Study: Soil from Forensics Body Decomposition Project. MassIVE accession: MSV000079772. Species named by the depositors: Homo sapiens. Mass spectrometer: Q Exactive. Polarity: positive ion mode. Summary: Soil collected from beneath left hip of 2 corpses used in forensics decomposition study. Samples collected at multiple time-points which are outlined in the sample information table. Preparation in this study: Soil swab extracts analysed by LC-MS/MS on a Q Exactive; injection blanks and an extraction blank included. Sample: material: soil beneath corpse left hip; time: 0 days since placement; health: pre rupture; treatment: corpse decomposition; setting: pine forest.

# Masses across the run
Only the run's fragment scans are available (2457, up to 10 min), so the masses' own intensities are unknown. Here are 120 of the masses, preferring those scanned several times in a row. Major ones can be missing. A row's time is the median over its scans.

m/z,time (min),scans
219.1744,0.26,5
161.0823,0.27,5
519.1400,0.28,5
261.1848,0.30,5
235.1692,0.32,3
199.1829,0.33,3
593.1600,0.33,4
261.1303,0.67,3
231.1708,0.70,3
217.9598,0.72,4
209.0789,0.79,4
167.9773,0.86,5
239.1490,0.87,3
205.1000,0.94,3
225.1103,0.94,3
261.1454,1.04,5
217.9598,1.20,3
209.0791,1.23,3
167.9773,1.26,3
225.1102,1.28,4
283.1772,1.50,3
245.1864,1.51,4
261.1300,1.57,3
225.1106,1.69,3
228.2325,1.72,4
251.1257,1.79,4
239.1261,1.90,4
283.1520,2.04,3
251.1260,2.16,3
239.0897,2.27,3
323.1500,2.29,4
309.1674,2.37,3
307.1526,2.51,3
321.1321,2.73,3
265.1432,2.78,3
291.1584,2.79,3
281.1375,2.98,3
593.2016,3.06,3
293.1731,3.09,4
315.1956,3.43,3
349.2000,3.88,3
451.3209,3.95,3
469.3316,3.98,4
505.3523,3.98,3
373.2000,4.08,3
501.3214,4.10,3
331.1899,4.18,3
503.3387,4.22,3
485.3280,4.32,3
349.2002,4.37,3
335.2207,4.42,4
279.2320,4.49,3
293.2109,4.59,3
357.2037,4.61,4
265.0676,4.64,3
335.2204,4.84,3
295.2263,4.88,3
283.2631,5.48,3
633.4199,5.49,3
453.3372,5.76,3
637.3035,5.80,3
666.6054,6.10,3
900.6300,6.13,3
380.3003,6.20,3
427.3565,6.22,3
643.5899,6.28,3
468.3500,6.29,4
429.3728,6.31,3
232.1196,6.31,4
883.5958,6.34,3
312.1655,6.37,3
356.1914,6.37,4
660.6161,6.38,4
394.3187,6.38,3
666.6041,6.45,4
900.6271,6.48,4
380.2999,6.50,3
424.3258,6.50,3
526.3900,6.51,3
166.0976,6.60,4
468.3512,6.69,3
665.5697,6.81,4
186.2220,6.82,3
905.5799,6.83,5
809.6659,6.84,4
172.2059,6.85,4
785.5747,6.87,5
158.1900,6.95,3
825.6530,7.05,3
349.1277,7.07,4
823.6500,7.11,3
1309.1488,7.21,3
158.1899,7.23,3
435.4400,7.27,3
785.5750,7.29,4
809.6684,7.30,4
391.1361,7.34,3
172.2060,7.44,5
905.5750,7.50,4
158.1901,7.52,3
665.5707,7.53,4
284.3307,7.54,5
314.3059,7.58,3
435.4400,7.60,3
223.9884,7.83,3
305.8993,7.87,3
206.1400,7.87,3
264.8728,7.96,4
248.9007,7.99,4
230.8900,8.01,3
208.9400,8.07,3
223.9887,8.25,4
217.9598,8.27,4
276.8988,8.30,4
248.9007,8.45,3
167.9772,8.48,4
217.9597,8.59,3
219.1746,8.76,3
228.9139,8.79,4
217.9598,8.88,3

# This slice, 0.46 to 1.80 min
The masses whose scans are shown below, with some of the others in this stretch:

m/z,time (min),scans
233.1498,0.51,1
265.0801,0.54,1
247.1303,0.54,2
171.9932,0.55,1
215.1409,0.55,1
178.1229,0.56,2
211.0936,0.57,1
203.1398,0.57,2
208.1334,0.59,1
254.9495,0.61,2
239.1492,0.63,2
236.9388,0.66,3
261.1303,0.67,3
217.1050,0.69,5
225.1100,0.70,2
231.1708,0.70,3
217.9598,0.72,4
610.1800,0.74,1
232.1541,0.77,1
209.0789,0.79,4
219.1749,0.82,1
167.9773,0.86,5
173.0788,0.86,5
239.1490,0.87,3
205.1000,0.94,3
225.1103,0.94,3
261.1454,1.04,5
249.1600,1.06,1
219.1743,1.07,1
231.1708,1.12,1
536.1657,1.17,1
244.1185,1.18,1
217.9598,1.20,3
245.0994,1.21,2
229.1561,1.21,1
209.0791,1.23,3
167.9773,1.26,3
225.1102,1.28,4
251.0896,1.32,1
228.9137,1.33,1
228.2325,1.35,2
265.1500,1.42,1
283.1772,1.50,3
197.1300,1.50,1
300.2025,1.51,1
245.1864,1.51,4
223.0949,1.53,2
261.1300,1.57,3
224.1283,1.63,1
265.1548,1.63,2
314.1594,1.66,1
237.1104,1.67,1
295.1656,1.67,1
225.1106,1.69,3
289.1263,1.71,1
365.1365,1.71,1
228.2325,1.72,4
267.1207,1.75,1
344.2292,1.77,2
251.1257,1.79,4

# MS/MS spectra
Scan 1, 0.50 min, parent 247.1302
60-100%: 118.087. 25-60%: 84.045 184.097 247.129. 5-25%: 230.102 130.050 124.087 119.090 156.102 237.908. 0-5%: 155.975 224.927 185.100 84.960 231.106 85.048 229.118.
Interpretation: [M+H]+ of C10H18N2O5, probably gamma-glutamylvaline, CC(C)C(NC(=O)CCC(N)C(=O)O)C(=O)O. (p = 0.71). Likely class: Carboxylic acids and derivatives.
Chance of each structure for C10H18N2O5 [M+H]+: gamma-glutamylvaline, CC(C)C(NC(=O)CCC(N)C(=O)O)C(=O)O (0.71) | 2-amino-5-[[(1S)-1-carboxybutyl]amino]-5-oxopentanoic acid, CCCC(NC(=O)CCC(N)C(=O)O)C(=O)O (0.08) | something else (0.21)
Peaks: 247.129 = C10H19N2O5+ precursor | 230.102 = C10H16NO5+ (loss of NH3) | 184.097 = C9H14NO3+ (loss of CH5NO2) | 156.102 = C8H14NO2+ (loss of C2H5NO3) | 130.050 = C5H8NO3+ | 118.087 = C5H12NO2+ | 84.045 = C4H6NO+

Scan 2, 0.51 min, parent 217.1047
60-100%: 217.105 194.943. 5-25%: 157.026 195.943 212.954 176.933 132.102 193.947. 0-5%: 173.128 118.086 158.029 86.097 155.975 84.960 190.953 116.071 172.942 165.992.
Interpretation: Reads as inorganic or metal-containing ion. (p = 0.80)

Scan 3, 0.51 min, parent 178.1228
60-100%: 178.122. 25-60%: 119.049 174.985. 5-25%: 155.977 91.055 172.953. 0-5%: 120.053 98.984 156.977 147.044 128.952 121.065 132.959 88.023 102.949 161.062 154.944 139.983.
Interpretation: Tentative composition C11H16NO+.

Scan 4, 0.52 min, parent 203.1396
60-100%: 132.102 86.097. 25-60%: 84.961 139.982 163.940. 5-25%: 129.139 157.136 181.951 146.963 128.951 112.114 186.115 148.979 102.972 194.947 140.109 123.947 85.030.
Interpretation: Likely formula C9H18N2O3 ([M+H]+, ion C9H19N2O3+).

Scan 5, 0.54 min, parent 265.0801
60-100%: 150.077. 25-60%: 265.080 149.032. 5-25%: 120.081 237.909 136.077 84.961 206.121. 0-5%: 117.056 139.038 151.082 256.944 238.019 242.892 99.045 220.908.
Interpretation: [M+Na]+ of C10H14N2O5, probably Thymidine, Cc1cn(C2CC(O)C(CO)O2)c(=O)[nH]c1=O. (p = 0.74). Likely class: Pyrimidine nucleosides.
Chance of each structure for C10H14N2O5 [M+Na]+: Thymidine, Cc1cn(C2CC(O)C(CO)O2)c(=O)[nH]c1=O (0.74) | something else (0.26)
Peaks: 265.080 = C10H14N2NaO5+ precursor | 150.077 = C5H12NO4+ | 149.032 = C5H6N2NaO2+ | 139.038 = C7H7O3+ | 120.081 = C8H10N+

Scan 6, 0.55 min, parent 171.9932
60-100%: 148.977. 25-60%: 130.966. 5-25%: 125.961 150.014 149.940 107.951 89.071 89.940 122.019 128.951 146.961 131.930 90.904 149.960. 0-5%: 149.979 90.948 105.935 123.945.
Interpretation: Reads as inorganic or metal-containing ion. (p = 0.80)

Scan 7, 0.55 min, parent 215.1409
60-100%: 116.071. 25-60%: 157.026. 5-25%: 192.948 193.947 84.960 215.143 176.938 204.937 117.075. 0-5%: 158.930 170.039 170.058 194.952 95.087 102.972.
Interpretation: Tentative composition C10H19N2O3+. This scan alone may not settle the call. (p = 0.78).
Peaks: 116.071 = C5H10NO2+ (loss of C5H9NO)

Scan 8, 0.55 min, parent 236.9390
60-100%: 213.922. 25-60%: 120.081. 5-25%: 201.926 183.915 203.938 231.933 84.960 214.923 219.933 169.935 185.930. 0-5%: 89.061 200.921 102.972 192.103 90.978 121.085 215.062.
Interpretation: Reads as inorganic or metal-containing ion. (p = 0.80)

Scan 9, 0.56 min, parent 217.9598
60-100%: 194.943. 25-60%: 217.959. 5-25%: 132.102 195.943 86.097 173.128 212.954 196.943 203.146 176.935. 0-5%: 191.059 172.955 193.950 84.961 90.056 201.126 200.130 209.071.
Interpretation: Reads as inorganic or metal-containing ion. (p = 0.80)

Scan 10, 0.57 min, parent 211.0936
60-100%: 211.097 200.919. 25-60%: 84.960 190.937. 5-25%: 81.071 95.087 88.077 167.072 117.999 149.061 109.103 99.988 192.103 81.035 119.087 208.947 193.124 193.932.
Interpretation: Not annotated.

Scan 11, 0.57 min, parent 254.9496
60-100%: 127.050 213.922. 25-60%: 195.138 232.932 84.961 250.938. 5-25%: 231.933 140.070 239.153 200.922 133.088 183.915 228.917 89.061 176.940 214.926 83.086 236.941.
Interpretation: Reads as inorganic or metal-containing ion. (p = 0.80)

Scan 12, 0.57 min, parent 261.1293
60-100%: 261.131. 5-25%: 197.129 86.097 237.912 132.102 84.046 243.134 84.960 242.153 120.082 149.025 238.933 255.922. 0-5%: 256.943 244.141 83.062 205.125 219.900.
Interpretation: By mass alone: 86.097 C5H12N+. Commonly read as 86.097 (leucine or isoleucine immonium), though other structures fit.

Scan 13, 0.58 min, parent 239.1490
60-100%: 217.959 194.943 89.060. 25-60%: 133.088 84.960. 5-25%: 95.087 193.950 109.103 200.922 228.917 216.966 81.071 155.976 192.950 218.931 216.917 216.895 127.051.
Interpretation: The ion is C10H23O6+. Some main peaks are unassigned, so the spectrum may be mixed.

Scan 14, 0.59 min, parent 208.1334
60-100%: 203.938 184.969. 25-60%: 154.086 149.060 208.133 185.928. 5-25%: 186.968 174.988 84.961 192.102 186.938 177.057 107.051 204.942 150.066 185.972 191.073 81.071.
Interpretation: Tentative composition C12H18NO2+. Some main peaks are unassigned, so the spectrum may be mixed.

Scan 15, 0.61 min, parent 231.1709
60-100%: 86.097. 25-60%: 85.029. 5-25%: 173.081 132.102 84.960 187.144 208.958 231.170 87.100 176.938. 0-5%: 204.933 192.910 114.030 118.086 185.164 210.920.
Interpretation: Likely formula C11H22N2O3 ([M+H]+, ion C11H23N2O3+). (p = 0.91).
Chance of each structure for C11H22N2O3 [M+H]+: H-Ile-Val-OH, CCC(C)C(N)C(=O)NC(C(=O)O)C(C)C (0.11) | Leucylvaline, CC(C)CC(N)C(=O)NC(C(=O)O)C(C)C (0.05) | something else (0.84)
Peaks: 231.170 = C11H23N2O3+ precursor | 187.144 = C9H19N2O2+ (loss of C2H4O) | 132.102 = C6H14NO2+ (loss of C5H9NO) | 86.097 = C5H12N+ | 85.029 = C4H5O2+

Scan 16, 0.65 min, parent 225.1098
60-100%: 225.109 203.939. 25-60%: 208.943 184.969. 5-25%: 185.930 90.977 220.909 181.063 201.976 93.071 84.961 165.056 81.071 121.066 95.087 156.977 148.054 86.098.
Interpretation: Likely formula C10H18O4 ([M+Na]+, ion C10H18NaO4+). Some main peaks are unassigned, so the spectrum may be mixed.

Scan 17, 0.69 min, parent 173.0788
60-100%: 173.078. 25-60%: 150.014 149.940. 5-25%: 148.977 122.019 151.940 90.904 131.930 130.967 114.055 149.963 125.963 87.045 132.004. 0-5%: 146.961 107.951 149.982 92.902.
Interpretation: Tentative composition C6H14NaO4+. This spectrum alone may not be enough to confirm it. Some main peaks are unassigned, so the spectrum may be mixed.

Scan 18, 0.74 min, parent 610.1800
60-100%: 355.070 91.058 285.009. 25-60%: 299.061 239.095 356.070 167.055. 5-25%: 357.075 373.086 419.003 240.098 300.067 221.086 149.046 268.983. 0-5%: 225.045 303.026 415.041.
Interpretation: Reads as siloxane background ion. (p = 0.95)

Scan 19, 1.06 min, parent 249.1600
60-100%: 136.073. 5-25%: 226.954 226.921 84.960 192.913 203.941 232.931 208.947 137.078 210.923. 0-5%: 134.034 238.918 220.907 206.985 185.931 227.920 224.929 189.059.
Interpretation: The ion is C12H22N2NaO2+. Some main peaks are unassigned, so the spectrum may be mixed.

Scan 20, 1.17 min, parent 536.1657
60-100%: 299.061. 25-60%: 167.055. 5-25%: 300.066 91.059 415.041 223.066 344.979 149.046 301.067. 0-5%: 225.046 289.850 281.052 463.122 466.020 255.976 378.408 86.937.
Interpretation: Reads as siloxane background ion. (p = 0.95)

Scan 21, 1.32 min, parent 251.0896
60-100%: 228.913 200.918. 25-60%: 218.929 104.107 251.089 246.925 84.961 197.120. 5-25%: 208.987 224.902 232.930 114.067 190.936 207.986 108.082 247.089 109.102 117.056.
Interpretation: By mass alone: 109.102 C8H13+, 108.082 C7H10N+, 104.107 C5H14NO+. Commonly read as 104.107 (choline), though other structures fit.

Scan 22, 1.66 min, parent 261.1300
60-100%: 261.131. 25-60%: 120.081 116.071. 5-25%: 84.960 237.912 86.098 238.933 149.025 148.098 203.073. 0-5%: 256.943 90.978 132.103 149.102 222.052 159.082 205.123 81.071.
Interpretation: By mass alone: 132.103 C6H14NO2+.

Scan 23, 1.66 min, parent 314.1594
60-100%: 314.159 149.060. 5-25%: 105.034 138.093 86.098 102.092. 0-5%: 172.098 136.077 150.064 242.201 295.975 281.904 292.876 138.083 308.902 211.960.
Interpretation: By mass alone: 102.092 C5H12NO+, 86.098 C5H12N+.

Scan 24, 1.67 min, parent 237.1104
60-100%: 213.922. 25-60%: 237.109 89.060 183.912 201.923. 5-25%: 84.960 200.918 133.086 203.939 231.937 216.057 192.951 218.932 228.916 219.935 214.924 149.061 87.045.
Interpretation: Tentative composition C11H18NaO4+. This ion alone may not settle the call. Some main peaks are unassigned, so the spectrum may be mixed.

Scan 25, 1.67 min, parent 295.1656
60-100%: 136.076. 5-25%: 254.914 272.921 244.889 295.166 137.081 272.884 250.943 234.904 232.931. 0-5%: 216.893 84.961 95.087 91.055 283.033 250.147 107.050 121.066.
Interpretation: Tentatively H-Tyr-Ile-OH, CCC(C)C(NC(=O)C(N)Cc1ccc(O)cc1)C(=O)O or a related isomer (C15H22N2O4, [M+H]+). (p = 0.56). Likely class: Carboxylic acids and derivatives.
Peaks: 295.166 = C15H23N2O4+ precursor | 136.076 = C8H10NO+

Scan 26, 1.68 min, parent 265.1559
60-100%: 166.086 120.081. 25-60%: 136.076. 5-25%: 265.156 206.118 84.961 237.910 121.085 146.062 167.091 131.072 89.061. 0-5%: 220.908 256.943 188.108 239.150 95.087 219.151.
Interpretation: Likely formula C14H20N2O3 ([M+H]+, ion C14H21N2O3+). (p = 0.78).
Peaks: 265.156 = C14H21N2O3+ precursor | 206.118 = C12H16NO2+ (loss of C2H5NO) | 188.108 = C12H14NO+ (loss of C2H7NO2) | 166.086 = C9H12NO2+ (loss of C5H9NO) | 136.076 = C8H10NO+ | 131.072 = C6H11O3+ | 120.081 = C8H10N+ | 95.087 = C7H11+

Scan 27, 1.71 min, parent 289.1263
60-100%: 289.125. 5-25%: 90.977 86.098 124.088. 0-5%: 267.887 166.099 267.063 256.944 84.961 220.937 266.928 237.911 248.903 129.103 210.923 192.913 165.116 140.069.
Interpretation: By mass alone: 129.103 C6H13N2O+, 86.098 C5H12N+. Commonly read as 86.098 (leucine or isoleucine immonium), though other structures fit.

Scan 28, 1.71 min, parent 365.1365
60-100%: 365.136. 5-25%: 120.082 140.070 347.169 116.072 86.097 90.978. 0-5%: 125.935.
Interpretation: By mass alone: 120.082 C8H10N+, 116.072 C5H10NO2+, 86.097 C5H12N+. Commonly read as 120.082 (phenylalanine immonium), 86.097 (leucine or isoleucine immonium), though other structures fit.

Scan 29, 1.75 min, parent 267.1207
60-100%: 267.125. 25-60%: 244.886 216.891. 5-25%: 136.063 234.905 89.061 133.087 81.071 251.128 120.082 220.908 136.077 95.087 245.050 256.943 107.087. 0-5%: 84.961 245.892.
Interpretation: By mass alone: 95.087 C7H11+, 89.061 C4H9O2+, 81.071 C6H9+. Commonly read as 89.061 (polyethylene glycol unit), though other structures fit.

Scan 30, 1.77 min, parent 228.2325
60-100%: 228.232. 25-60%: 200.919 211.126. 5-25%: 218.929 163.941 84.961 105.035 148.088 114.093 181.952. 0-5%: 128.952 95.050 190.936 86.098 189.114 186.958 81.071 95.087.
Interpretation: Tentative composition C14H30NO+. This spectrum alone may not be enough to confirm it.

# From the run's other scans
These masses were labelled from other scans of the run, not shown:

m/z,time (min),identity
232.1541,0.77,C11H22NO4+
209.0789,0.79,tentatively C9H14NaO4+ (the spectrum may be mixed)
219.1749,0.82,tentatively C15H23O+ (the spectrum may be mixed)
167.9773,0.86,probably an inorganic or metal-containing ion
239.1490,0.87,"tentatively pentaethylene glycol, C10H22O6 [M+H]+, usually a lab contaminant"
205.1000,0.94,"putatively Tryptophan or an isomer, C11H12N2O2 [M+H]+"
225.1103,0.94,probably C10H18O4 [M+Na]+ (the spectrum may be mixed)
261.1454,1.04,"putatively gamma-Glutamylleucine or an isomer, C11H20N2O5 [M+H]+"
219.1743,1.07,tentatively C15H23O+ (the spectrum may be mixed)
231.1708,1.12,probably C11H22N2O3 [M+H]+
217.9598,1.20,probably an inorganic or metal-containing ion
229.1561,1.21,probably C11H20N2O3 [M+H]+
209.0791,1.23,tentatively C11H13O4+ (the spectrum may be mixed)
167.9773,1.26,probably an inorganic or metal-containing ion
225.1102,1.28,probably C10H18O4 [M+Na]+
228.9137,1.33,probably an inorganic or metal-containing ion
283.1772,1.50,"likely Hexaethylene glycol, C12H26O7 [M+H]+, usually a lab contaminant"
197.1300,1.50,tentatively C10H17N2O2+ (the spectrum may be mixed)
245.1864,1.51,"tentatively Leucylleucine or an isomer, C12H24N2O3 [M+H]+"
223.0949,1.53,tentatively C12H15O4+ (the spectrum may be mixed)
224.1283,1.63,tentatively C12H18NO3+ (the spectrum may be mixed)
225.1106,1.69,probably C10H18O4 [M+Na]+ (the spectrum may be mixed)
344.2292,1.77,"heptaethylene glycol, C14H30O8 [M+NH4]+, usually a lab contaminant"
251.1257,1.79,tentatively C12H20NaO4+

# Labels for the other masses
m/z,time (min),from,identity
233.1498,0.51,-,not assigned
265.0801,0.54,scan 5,"likely Thymidine, C10H14N2O5 [M+Na]+"
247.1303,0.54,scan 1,"likely gamma-glutamylvaline, C10H18N2O5 [M+H]+"
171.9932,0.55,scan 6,probably an inorganic or metal-containing ion
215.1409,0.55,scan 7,tentatively C10H19N2O3+
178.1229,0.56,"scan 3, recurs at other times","tentatively C11H16NO+ (perhaps background, or a peak's tail)"
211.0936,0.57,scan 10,not assigned
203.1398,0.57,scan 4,probably C9H18N2O3 [M+H]+
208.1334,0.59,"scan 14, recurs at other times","tentatively C12H18NO2+ (the spectrum may be mixed) (perhaps background, or a peak's tail)"
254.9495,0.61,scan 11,probably an inorganic or metal-containing ion
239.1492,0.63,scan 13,probably C10H23O6+ (the spectrum may be mixed)
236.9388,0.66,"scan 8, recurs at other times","probably an inorganic or metal-containing ion (perhaps background, or a peak's tail)"
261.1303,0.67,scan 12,not assigned
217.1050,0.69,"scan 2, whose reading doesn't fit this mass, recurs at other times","not assigned (perhaps background, or a peak's tail)"
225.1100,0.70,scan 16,probably C10H18O4 [M+Na]+ (the spectrum may be mixed)
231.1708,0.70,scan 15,probably C11H22N2O3 [M+H]+
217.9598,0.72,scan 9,probably an inorganic or metal-containing ion
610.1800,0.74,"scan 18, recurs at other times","probably a siloxane background ion (perhaps background, or a peak's tail)"
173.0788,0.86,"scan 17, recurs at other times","tentatively C6H14NaO4+ (the spectrum may be mixed) (perhaps background, or a peak's tail)"
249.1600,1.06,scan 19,probably C12H22N2NaO2+ (the spectrum may be mixed)
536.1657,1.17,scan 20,probably a siloxane background ion
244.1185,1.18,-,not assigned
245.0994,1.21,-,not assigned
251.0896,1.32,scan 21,not assigned
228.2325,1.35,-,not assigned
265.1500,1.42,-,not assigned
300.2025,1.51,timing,"probably [M+NH4]+ of the molecule that gives 283.1772 (likely Hexaethylene glycol), usually a lab contaminant"
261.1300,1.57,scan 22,not assigned
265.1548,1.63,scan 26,probably C14H20N2O3 [M+H]+
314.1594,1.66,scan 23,not assigned
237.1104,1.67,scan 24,tentatively C11H18NaO4+ (the spectrum may be mixed)
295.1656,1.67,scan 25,"tentatively H-Tyr-Ile-OH or an isomer, C15H22N2O4 [M+H]+"
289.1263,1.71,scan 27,not assigned
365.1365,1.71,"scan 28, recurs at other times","not assigned (perhaps background, or a peak's tail)"
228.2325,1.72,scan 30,tentatively C14H30NO+
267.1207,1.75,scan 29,not assigned

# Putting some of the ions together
- At 1.50 min, 2 masses probably come from one molecule, likely Hexaethylene glycol (C12H26O7), usually a lab contaminant: 283.1772 [M+H]+ and 300.2025 [M+NH4]+.